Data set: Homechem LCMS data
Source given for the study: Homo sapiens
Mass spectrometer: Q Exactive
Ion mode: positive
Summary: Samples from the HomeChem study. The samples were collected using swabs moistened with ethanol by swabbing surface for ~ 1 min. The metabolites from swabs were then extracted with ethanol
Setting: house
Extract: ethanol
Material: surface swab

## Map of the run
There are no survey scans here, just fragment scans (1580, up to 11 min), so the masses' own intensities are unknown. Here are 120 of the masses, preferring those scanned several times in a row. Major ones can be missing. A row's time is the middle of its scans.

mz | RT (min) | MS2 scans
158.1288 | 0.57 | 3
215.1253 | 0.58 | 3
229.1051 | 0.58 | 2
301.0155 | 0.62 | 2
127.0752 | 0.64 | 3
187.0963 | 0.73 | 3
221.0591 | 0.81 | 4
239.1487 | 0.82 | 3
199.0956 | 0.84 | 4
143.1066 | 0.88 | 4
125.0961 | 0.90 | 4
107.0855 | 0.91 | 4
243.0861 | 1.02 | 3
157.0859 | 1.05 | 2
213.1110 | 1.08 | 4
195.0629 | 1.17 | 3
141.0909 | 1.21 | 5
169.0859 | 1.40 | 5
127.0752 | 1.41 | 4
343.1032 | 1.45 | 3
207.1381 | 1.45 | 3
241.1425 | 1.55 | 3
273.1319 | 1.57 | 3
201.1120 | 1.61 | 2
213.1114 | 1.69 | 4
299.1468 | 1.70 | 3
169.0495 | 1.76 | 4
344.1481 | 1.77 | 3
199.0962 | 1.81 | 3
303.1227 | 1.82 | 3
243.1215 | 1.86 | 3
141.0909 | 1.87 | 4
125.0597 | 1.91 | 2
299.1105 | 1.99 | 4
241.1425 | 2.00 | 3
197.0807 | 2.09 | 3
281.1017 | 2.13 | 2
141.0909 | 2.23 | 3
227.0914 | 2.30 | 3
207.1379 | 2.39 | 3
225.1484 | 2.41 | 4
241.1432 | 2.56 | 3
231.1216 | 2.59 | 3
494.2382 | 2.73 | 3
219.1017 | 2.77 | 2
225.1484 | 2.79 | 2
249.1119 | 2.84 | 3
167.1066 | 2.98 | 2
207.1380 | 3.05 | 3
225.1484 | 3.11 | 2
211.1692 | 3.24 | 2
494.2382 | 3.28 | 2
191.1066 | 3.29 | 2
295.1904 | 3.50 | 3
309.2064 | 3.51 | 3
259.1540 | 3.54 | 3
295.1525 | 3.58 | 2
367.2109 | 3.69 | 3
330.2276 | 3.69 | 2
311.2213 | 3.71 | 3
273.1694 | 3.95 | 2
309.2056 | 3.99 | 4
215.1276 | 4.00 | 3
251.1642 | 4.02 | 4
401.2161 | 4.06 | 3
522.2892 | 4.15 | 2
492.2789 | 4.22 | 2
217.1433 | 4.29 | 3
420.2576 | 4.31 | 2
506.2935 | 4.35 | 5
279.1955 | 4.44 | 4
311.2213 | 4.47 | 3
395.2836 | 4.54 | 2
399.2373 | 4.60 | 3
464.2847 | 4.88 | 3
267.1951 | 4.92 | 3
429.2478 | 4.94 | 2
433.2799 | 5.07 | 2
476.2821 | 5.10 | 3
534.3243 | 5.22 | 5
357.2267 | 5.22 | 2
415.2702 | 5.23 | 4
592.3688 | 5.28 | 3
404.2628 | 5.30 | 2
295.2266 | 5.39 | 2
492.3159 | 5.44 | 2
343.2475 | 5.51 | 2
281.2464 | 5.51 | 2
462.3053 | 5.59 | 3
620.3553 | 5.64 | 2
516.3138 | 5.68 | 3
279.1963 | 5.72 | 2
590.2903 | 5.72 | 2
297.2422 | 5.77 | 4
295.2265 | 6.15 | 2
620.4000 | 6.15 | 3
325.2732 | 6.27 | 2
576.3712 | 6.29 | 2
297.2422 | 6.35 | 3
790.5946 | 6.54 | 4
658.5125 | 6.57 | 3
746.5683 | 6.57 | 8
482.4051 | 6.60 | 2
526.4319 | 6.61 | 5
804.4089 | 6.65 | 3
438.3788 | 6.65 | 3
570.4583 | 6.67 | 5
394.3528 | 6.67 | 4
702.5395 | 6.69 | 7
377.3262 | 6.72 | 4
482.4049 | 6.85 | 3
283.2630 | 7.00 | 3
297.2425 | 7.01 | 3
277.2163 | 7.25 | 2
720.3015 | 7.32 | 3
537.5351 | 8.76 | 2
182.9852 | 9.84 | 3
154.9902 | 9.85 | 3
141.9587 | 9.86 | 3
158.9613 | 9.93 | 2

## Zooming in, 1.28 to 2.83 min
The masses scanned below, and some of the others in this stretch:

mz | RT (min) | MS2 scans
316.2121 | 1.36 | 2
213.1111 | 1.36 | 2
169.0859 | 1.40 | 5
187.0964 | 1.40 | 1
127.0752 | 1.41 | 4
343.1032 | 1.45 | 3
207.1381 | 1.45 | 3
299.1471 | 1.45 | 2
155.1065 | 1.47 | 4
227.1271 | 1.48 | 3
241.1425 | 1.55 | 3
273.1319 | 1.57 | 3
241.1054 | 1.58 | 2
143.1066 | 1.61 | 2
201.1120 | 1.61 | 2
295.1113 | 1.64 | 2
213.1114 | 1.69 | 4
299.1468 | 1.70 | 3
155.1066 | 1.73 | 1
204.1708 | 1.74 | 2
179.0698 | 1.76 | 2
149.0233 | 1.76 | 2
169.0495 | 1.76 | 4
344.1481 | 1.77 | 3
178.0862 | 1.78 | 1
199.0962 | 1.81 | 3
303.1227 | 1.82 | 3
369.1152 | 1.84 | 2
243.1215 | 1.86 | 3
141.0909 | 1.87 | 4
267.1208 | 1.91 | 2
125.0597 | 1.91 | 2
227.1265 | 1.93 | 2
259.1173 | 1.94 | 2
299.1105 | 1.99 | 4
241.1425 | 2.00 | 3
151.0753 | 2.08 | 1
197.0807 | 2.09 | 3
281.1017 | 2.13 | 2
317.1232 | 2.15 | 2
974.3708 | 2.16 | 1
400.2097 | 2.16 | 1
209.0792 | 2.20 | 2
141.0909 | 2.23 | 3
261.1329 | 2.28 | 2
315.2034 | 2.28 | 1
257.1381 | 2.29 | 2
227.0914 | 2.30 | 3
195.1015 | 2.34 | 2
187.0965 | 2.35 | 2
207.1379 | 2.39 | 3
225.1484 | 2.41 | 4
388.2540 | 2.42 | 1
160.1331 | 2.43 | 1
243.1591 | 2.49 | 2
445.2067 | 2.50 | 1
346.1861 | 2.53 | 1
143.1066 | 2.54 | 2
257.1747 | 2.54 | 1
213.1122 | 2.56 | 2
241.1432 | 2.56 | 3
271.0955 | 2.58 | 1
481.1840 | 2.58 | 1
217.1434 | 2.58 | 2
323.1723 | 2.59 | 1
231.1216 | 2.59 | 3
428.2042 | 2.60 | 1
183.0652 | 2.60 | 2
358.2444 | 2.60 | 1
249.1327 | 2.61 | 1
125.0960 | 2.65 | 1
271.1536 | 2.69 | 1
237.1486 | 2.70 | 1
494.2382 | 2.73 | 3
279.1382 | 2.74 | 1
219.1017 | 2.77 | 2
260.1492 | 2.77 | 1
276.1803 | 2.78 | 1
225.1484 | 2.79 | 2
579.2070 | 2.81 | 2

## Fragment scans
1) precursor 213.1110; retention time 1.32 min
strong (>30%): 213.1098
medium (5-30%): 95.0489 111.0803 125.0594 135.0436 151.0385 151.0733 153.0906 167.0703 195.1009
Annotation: Losses from the precursor: H2O to 195.1009, C2H6O to 167.0703, C2H4O2 to 153.0906. Fragments with one fitting formula: 111.0803 C7H11O+, 95.0489 C6H7O+. No formula scored well. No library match.

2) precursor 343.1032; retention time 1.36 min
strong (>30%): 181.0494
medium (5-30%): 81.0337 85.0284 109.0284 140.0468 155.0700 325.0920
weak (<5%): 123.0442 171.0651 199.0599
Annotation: [M+H-H2O]+ of C15H20O10; a weak lead is COc1cc(C(=O)OCC2OC(O)C(O)C(O)C2O)cc(OC)c1O or something close to it. Estimated probability 0.59. Likely class: Tannins.
Peak formulas, by exact mass:
81.0337 = C5H5O+
85.0284 = C4H5O2+
109.0284 = C6H5O2+
155.0700 = C8H11O3+
181.0494 = C9H9O4+
325.0920 = C15H17O8+

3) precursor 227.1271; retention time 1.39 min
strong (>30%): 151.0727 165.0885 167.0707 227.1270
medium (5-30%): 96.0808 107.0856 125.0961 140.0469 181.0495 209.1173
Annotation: The ion is C12H19O4+. This scan alone may not settle the call.

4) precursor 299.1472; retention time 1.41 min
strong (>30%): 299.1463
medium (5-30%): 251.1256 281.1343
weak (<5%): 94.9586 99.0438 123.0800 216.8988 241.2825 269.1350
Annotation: Best ion formula, uncertain: C13H24NaO6+. This scan alone may not settle the call.

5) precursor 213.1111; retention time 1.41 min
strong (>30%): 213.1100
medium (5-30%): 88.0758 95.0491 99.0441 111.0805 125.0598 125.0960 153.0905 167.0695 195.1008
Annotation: Losses from the precursor: H2O to 195.1008, C2H6O to 167.0695, C2H4O2 to 153.0905. Fragments with one fitting formula: 125.0598 C7H9O2+, 111.0805 C7H11O+, 99.0441 C5H7O2+, 95.0491 C6H7O+, 88.0758 C4H10NO+. No formula scored well. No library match.

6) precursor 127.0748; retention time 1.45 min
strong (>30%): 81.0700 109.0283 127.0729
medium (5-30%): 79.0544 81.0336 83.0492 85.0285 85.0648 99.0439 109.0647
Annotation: Losses from the precursor: H2O to 109.0647, C2H2O to 85.0648, CH2O2 to 81.0700, C2H6O to 81.0336. Fragments with one fitting formula: 109.0647 C7H9O+, 99.0439 C5H7O2+, 85.0648 C5H9O+, 85.0285 C4H5O2+, 83.0492 C5H7O+, 81.0700 C6H9+, 81.0336 C5H5O+, 79.0544 C6H7+. No formula scored well. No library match.

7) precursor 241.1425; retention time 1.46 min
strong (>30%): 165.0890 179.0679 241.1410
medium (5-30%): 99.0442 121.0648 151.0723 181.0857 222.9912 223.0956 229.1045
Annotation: Fragments with one fitting formula: 121.0648 C8H9O+, 99.0442 C5H7O2+. No formula scored well. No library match.

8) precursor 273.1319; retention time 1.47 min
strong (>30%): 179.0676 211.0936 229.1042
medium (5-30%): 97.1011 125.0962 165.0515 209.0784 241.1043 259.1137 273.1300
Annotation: Fragments with one fitting formula: 97.1011 C7H13+. No formula scored well. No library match.

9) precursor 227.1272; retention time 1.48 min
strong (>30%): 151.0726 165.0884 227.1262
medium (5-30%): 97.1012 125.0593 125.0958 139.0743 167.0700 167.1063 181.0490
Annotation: Losses from the precursor: C2H4O2 to 167.1063. Fragments with one fitting formula: 97.1012 C7H13+. No formula scored well. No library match.

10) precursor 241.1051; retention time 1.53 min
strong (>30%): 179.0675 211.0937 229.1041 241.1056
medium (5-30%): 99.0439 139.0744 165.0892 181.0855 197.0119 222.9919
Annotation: Losses from the precursor: CH2O to 211.0937. Fragments with one fitting formula: 99.0439 C5H7O2+. Formula candidates: C10H18NaO5+ 0.21. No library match.

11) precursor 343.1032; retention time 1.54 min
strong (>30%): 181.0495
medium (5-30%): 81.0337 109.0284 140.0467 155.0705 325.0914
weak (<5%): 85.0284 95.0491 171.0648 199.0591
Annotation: [M+H-H2O]+ of C15H20O10; a weak lead is COc1cc(C(=O)OCC2OC(O)C(O)C(O)C2O)cc(OC)c1O or something close to it. Estimated probability 0.59. Likely class: Tannins.
Peak formulas, by exact mass:
81.0337 = C5H5O+
109.0284 = C6H5O2+
155.0705 = C8H11O3+
181.0495 = C9H9O4+
325.0914 = C15H17O8+

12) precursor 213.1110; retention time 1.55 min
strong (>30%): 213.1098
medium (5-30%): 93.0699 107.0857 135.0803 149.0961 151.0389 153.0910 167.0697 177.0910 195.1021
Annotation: Losses from the precursor: 2 H2O to 177.0910, C2H6O to 167.0697, C2H4O2 to 153.0910, CH2O2 + H2O to 149.0961. Fragments with one fitting formula: 149.0961 C10H13O+, 107.0857 C8H11+, 93.0699 C7H9+. No formula scored well. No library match.

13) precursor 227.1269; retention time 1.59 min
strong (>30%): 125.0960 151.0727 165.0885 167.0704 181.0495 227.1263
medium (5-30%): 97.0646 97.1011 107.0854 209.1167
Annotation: Best ion formula, uncertain: C12H19O4+. Estimated probability 0.63.
Peak formulas, by exact mass:
97.0646 = C6H9O+
97.1011 = C7H13+
107.0854 = C8H11+
167.0704 = C9H11O3+
209.1167 = C12H17O3+
227.1263 = C12H19O4+ precursor

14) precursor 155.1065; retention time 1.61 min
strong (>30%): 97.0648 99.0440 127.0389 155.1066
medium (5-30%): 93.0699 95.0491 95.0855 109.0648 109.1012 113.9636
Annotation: Ion C9H15O2+, likely [M+H]+ of C9H14O2; structure open. Estimated probability 0.84.
Peak formulas, by exact mass:
93.0699 = C7H9+
95.0491 = C6H7O+
95.0855 = C7H11+
97.0648 = C6H9O+
99.0440 = C5H7O2+
109.0648 = C7H9O+
109.1012 = C8H13+
155.1066 = C9H15O2+ precursor

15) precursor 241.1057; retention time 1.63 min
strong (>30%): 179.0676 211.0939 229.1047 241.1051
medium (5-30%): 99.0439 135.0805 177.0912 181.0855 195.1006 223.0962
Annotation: The ion is C12H17O5+. This scan alone may not settle the call.

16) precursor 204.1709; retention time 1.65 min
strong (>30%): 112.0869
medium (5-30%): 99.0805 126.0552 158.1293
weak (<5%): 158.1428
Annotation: Best ion formula, uncertain: C9H22N3O2+. Estimated probability 0.83.
Peak formulas, by exact mass:
99.0805 = C6H11O+
112.0869 = C5H10N3+
158.1293 = C7H16N3O+
Ranked candidates for C9H21N3O2 [M+H]+:
2-(4,4-diethoxybutyl)guanidine, CCOC(CCCN=C(N)N)OCC, p=0.42
other, p=0.58

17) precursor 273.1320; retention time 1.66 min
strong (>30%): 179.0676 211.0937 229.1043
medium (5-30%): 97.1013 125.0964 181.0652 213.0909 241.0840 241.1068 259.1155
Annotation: Fragments with one fitting formula: 97.1013 C7H13+. No formula scored well. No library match.

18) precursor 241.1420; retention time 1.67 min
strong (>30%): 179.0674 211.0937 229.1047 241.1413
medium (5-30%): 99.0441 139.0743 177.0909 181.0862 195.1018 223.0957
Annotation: The ion is C13H21O4+. This scan alone may not settle the call.

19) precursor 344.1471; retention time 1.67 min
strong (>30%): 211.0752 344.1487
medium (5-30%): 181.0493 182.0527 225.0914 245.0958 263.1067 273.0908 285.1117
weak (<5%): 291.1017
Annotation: Best ion formula, uncertain: C19H22NO5+. Estimated probability 0.84.
Peak formulas, by exact mass:
181.0493 = C9H9O4+
211.0752 = C14H11O2+
225.0914 = C15H13O2+
245.0958 = C18H13O+
263.1067 = C18H15O2+
273.0908 = C19H13O2+
285.1117 = C17H17O4+
291.1017 = C19H15O3+
344.1487 = C19H22NO5+ precursor

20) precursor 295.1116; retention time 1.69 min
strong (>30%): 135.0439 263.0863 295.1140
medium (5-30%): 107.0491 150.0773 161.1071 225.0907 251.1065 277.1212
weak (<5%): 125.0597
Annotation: Losses from the precursor: CH4O to 263.0863. Fragments with one fitting formula: 161.1071 C10H13N2+, 150.0773 C6H8N5+, 125.0597 C7H9O2+, 107.0491 C7H7O+. No formula scored well. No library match.

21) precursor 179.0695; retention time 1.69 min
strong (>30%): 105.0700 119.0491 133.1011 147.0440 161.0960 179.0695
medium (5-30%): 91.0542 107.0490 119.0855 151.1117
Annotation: [M+H]+ of C10H10O3; a weak lead is Methyl 4-hydroxycinnamate, COC(=O)C=Cc1ccc(O)cc1 or something close to it. Estimated probability 0.53.
Peak formulas, by exact mass:
91.0542 = C7H7+
105.0700 = C8H9+
107.0490 = C7H7O+
119.0491 = C8H7O+
147.0440 = C9H7O2+
179.0695 = C10H11O3+ precursor
Ranked candidates for C10H10O3 [M+H]+:
Methyl 4-hydroxycinnamate, COC(=O)C=Cc1ccc(O)cc1, p=0.33
Coniferyl aldehyde, COc1cc(C=CC=O)ccc1O, p=0.07
other, p=0.60

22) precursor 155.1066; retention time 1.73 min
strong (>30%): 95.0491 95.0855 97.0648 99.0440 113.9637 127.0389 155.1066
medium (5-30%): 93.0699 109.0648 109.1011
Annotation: Ion C9H15O2+, likely [M+H]+ of C9H14O2; structure open. Estimated probability 0.84.
Peak formulas, by exact mass:
93.0699 = C7H9+
95.0491 = C6H7O+
95.0855 = C7H11+
97.0648 = C6H9O+
99.0440 = C5H7O2+
109.0648 = C7H9O+
109.1011 = C8H13+
155.1066 = C9H15O2+ precursor

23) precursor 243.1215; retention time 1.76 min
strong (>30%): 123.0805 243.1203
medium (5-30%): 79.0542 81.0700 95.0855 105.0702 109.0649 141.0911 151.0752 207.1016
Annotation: Tentatively Lidamidine, CNC(=N)NC(=O)Nc1c(C)cccc1C (C11H16N4O, [M+Na]+). This scan alone may not settle the call. Estimated probability 0.57.
Peak formulas, by exact mass:
79.0542 = C6H7+
81.0700 = C6H9+
95.0855 = C7H11+
105.0702 = C8H9+
109.0649 = C7H9O+
243.1203 = C11H16N4NaO+ precursor
Ranked candidates for C11H16N4O [M+Na]+:
Lidamidine, CNC(=N)NC(=O)Nc1c(C)cccc1C, p=0.57
other, p=0.43

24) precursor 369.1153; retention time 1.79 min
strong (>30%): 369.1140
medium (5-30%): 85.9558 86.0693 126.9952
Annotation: Best ion formula, uncertain: C15H22NaO9+. This scan alone may not settle the call.

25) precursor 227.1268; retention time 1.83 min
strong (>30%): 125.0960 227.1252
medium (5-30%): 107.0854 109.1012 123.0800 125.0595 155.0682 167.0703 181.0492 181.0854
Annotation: Formula candidates: C12H19O4+ 0.76. If right, neutral C12H18O4, [M+H]+. Under C12H19O4+: fragment formulas: 181.0854 C10H13O3+, 167.0703 C9H11O3+, 125.0595 C7H9O2+, 109.1012 C8H13+, 107.0854 C8H11+. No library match.

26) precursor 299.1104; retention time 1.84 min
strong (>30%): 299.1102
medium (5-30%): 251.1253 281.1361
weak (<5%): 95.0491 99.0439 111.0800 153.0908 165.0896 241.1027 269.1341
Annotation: Fragments with one fitting formula: 99.0439 C5H7O2+, 95.0491 C6H7O+. No formula scored well. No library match.

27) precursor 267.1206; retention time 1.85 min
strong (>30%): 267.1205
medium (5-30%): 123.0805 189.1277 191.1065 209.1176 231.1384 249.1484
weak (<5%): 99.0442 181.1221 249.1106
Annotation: Ion C12H20NaO5+, likely [M+Na]+ of C12H20O5; structure open. Estimated probability 0.84.
Peak formulas, by exact mass:
99.0442 = C5H7O2+
181.1221 = C11H17O2+
191.1065 = C12H15O2+
209.1176 = C12H17O3+
249.1106 = C12H18NaO4+
267.1205 = C12H20NaO5+ precursor

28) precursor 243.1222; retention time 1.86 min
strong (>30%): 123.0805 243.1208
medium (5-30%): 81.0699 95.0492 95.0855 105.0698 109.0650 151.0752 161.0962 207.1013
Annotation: Tentatively Lidamidine, CNC(=N)NC(=O)Nc1c(C)cccc1C (C11H16N4O, [M+Na]+). This scan alone may not settle the call. Estimated probability 0.52.
Peak formulas, by exact mass:
81.0699 = C6H9+
95.0492 = C6H7O+
95.0855 = C7H11+
105.0698 = C8H9+
109.0650 = C7H9O+
243.1208 = C11H16N4NaO+ precursor
Ranked candidates for C11H16N4O [M+Na]+:
Lidamidine, CNC(=N)NC(=O)Nc1c(C)cccc1C, p=0.52
other, p=0.48

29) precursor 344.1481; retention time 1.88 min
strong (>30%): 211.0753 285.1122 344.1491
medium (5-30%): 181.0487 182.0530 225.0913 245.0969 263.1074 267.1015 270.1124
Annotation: Best ion formula, uncertain: C19H22NO5+. Estimated probability 0.84.
Peak formulas, by exact mass:
181.0487 = C9H9O4+
211.0753 = C14H11O2+
225.0913 = C15H13O2+
245.0969 = C18H13O+
263.1074 = C18H15O2+
267.1015 = C17H15O3+
270.1124 = C16H16NO3+
285.1122 = C17H17O4+
344.1491 = C19H22NO5+ precursor

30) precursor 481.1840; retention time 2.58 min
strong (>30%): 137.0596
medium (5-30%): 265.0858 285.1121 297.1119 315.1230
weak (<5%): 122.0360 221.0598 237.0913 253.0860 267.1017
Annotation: Best ion formula, uncertain: C27H29O8+. Estimated probability 0.86.
Peak formulas, by exact mass:
137.0596 = C8H9O2+
221.0598 = C15H9O2+
237.0913 = C16H13O2+
253.0860 = C16H13O3+
265.0858 = C17H13O3+
285.1121 = C17H17O4+
297.1119 = C18H17O4+
315.1230 = C18H19O5+

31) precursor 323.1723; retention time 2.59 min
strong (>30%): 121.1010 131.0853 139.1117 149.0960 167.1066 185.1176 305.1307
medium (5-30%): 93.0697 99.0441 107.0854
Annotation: Fragments with one fitting formula: 149.0960 C10H13O+, 139.1117 C9H15O+, 131.0853 C10H11+, 107.0854 C8H11+, 99.0441 C5H7O2+, 93.0697 C7H9+. No formula scored well. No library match.

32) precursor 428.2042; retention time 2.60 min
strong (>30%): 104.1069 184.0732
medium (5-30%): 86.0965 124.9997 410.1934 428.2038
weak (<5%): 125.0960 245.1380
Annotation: Probably LPC 9:1;O2, C17H34NO9P, as [M+H]+. Estimated probability 0.78.
Peak formulas, by exact mass:
86.0965 = C5H12N+
104.1069 = C5H14NO+
124.9997 = C2H6O4P+
184.0732 = C5H15NO4P+
410.1934 = C17H33NO8P+
428.2038 = C17H35NO9P+ precursor

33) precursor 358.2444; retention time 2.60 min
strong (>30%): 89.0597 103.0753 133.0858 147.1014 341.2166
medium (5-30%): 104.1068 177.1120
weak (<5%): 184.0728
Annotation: [M+NH4]+ of C15H32O8, probably COCCOCCOCCOCCOCCOCCOCCO. Estimated probability 0.76. Likely class: Organooxygen compounds.
Peak formulas, by exact mass:
89.0597 = C4H9O2+
103.0753 = C5H11O2+ (piece *CCOCCOC)
133.0858 = C6H13O3+
147.1014 = C7H15O3+ (piece *CCOCCOCCOC)
177.1120 = C8H17O4+
341.2166 = C15H33O8+
Ranked candidates for C15H32O8 [M+NH4]+:
COCCOCCOCCOCCOCCOCCOCCO, p=0.76
other, p=0.24

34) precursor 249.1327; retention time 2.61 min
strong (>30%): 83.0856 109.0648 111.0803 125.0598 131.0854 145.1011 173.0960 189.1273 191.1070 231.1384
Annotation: Ion C11H21O6+, likely [M+H]+ of C11H20O6; structure open. This scan alone may not settle the call. Estimated probability 0.72.
Peak formulas, by exact mass:
83.0856 = C6H11+
109.0648 = C7H9O+
111.0803 = C7H11O+
125.0598 = C7H9O2+
131.0854 = C10H11+
Ranked candidates for C11H20O6 [M+H]+:
2-[2-[2-(2-hydroxyethoxy)ethoxy]ethoxy]ethyl prop-2-enoate, C=CC(=O)OCCOCCOCCOCCO, p=0.32
other, p=0.68

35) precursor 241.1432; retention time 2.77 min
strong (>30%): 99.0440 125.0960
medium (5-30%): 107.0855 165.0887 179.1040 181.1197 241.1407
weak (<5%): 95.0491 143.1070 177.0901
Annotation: Ion C13H21O4+, likely [M+H]+ of C13H20O4; structure open. Estimated probability 0.85.
Peak formulas, by exact mass:
95.0491 = C6H7O+
99.0440 = C5H7O2+
107.0855 = C8H11+
143.1070 = C8H15O2+
177.0901 = C11H13O2+
241.1407 = C13H21O4+ precursor

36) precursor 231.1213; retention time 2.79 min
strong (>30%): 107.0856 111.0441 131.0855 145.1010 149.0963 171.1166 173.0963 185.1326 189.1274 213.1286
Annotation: Best ion formula, uncertain: C11H19O5+. This scan alone may not settle the call. Estimated probability 0.68.
Peak formulas, by exact mass:
107.0856 = C8H11+
111.0441 = C6H7O2+
131.0855 = C10H11+
149.0963 = C10H13O+
Ranked candidates for C11H18O5 [M+H]+:
8-(oxiran-2-ylmethoxy)-8-oxooctanoic acid, O=C(O)CCCCCCC(=O)OCC1CO1, p=0.15
other, p=0.85

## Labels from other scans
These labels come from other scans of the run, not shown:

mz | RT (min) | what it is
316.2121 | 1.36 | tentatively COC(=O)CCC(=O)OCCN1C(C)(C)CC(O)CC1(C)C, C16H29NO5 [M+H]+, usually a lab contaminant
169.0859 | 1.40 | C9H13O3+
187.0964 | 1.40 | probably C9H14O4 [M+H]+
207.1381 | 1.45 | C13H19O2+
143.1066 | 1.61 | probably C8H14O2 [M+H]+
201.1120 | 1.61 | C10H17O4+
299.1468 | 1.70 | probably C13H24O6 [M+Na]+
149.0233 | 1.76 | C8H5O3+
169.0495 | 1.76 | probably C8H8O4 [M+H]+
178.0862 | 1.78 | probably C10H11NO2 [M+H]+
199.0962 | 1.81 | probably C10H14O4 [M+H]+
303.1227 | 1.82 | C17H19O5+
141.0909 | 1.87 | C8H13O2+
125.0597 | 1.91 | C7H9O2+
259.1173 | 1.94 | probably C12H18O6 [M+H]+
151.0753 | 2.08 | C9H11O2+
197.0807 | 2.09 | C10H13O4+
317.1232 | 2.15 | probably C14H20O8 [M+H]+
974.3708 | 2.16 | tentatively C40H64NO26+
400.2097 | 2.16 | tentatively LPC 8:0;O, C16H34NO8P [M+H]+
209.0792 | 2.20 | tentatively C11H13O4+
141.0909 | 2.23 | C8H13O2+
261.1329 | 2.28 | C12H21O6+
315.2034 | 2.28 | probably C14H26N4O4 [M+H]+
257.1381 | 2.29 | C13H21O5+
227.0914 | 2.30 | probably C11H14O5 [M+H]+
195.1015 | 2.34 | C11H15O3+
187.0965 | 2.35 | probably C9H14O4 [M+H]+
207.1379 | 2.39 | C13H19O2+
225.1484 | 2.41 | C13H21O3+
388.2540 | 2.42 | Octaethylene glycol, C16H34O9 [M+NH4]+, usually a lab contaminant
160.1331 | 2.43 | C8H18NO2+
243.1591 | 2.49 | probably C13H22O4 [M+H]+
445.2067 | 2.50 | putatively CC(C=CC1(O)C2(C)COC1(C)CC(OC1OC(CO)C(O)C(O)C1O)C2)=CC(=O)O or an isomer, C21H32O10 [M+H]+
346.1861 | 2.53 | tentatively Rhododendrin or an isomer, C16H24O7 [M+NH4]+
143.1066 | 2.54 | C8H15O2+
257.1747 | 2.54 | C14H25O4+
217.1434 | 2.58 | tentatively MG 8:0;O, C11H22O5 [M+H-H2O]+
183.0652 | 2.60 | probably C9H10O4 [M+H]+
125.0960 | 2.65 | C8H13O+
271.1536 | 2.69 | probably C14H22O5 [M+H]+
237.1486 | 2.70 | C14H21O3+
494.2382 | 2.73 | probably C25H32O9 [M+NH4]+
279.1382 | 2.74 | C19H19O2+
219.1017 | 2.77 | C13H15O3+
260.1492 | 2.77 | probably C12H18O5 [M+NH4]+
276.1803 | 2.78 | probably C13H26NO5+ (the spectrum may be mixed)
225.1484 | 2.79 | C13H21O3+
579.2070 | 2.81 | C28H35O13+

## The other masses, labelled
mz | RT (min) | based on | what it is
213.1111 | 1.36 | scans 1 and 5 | unknown
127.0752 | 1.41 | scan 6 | unknown
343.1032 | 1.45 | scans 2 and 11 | tentatively COc1cc(C(=O)OCC2OC(O)C(O)C(O)C2O)cc(OC)c1O or an isomer, C15H20O10 [M+H-H2O]+
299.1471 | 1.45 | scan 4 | tentatively C13H24NaO6+
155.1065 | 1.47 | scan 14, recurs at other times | probably C9H14O2 [M+H]+ (perhaps background, or a peak's tail)
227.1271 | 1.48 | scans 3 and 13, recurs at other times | probably C12H19O4+ (perhaps background, or a peak's tail)
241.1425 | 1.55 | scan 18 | probably C13H21O4+
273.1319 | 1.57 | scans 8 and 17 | unknown
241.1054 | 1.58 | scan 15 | probably C12H17O5+
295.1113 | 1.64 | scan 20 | unknown
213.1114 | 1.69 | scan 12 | unknown
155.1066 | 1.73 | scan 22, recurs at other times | probably C9H14O2 [M+H]+ (perhaps background, or a peak's tail)
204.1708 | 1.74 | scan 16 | tentatively C9H22N3O2+
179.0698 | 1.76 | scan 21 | tentatively Methyl 4-hydroxycinnamate or an isomer, C10H10O3 [M+H]+
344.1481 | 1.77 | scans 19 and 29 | tentatively C19H22NO5+
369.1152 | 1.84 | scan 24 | tentatively C15H22NaO9+
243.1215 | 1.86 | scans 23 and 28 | tentatively Lidamidine, C11H16N4O [M+Na]+
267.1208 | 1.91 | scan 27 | probably C12H20O5 [M+Na]+
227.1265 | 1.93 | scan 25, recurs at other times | unknown (perhaps background, or a peak's tail)
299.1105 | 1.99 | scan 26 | unknown
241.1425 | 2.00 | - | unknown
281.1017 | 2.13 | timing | probably [M+H-2H2O]+ of the molecule that gives 317.1232 (C14H20O8)
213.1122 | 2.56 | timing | probably [M+H-2H2O]+ of the molecule that gives 249.1327 (C11H20O6)
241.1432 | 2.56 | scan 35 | probably C13H20O4 [M+H]+
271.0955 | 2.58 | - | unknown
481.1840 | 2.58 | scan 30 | tentatively C27H29O8+
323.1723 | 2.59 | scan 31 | unknown
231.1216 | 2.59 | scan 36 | tentatively C11H19O5+
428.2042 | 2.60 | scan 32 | likely LPC 9:1;O2, C17H34NO9P [M+H]+
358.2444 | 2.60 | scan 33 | likely COCCOCCOCCOCCOCCOCCOCCO, C15H32O8 [M+NH4]+, usually a lab contaminant
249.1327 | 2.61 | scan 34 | probably C11H20O6 [M+H]+

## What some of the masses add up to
- At 2.15 min, 2 masses probably come from one molecule, C14H20O8: 317.1232 [M+H]+ and 281.1017 [M+H-2H2O]+.
- At 2.61 min, 2 masses probably come from one molecule, C11H20O6: 249.1327 [M+H]+ and 213.1122 [M+H-2H2O]+.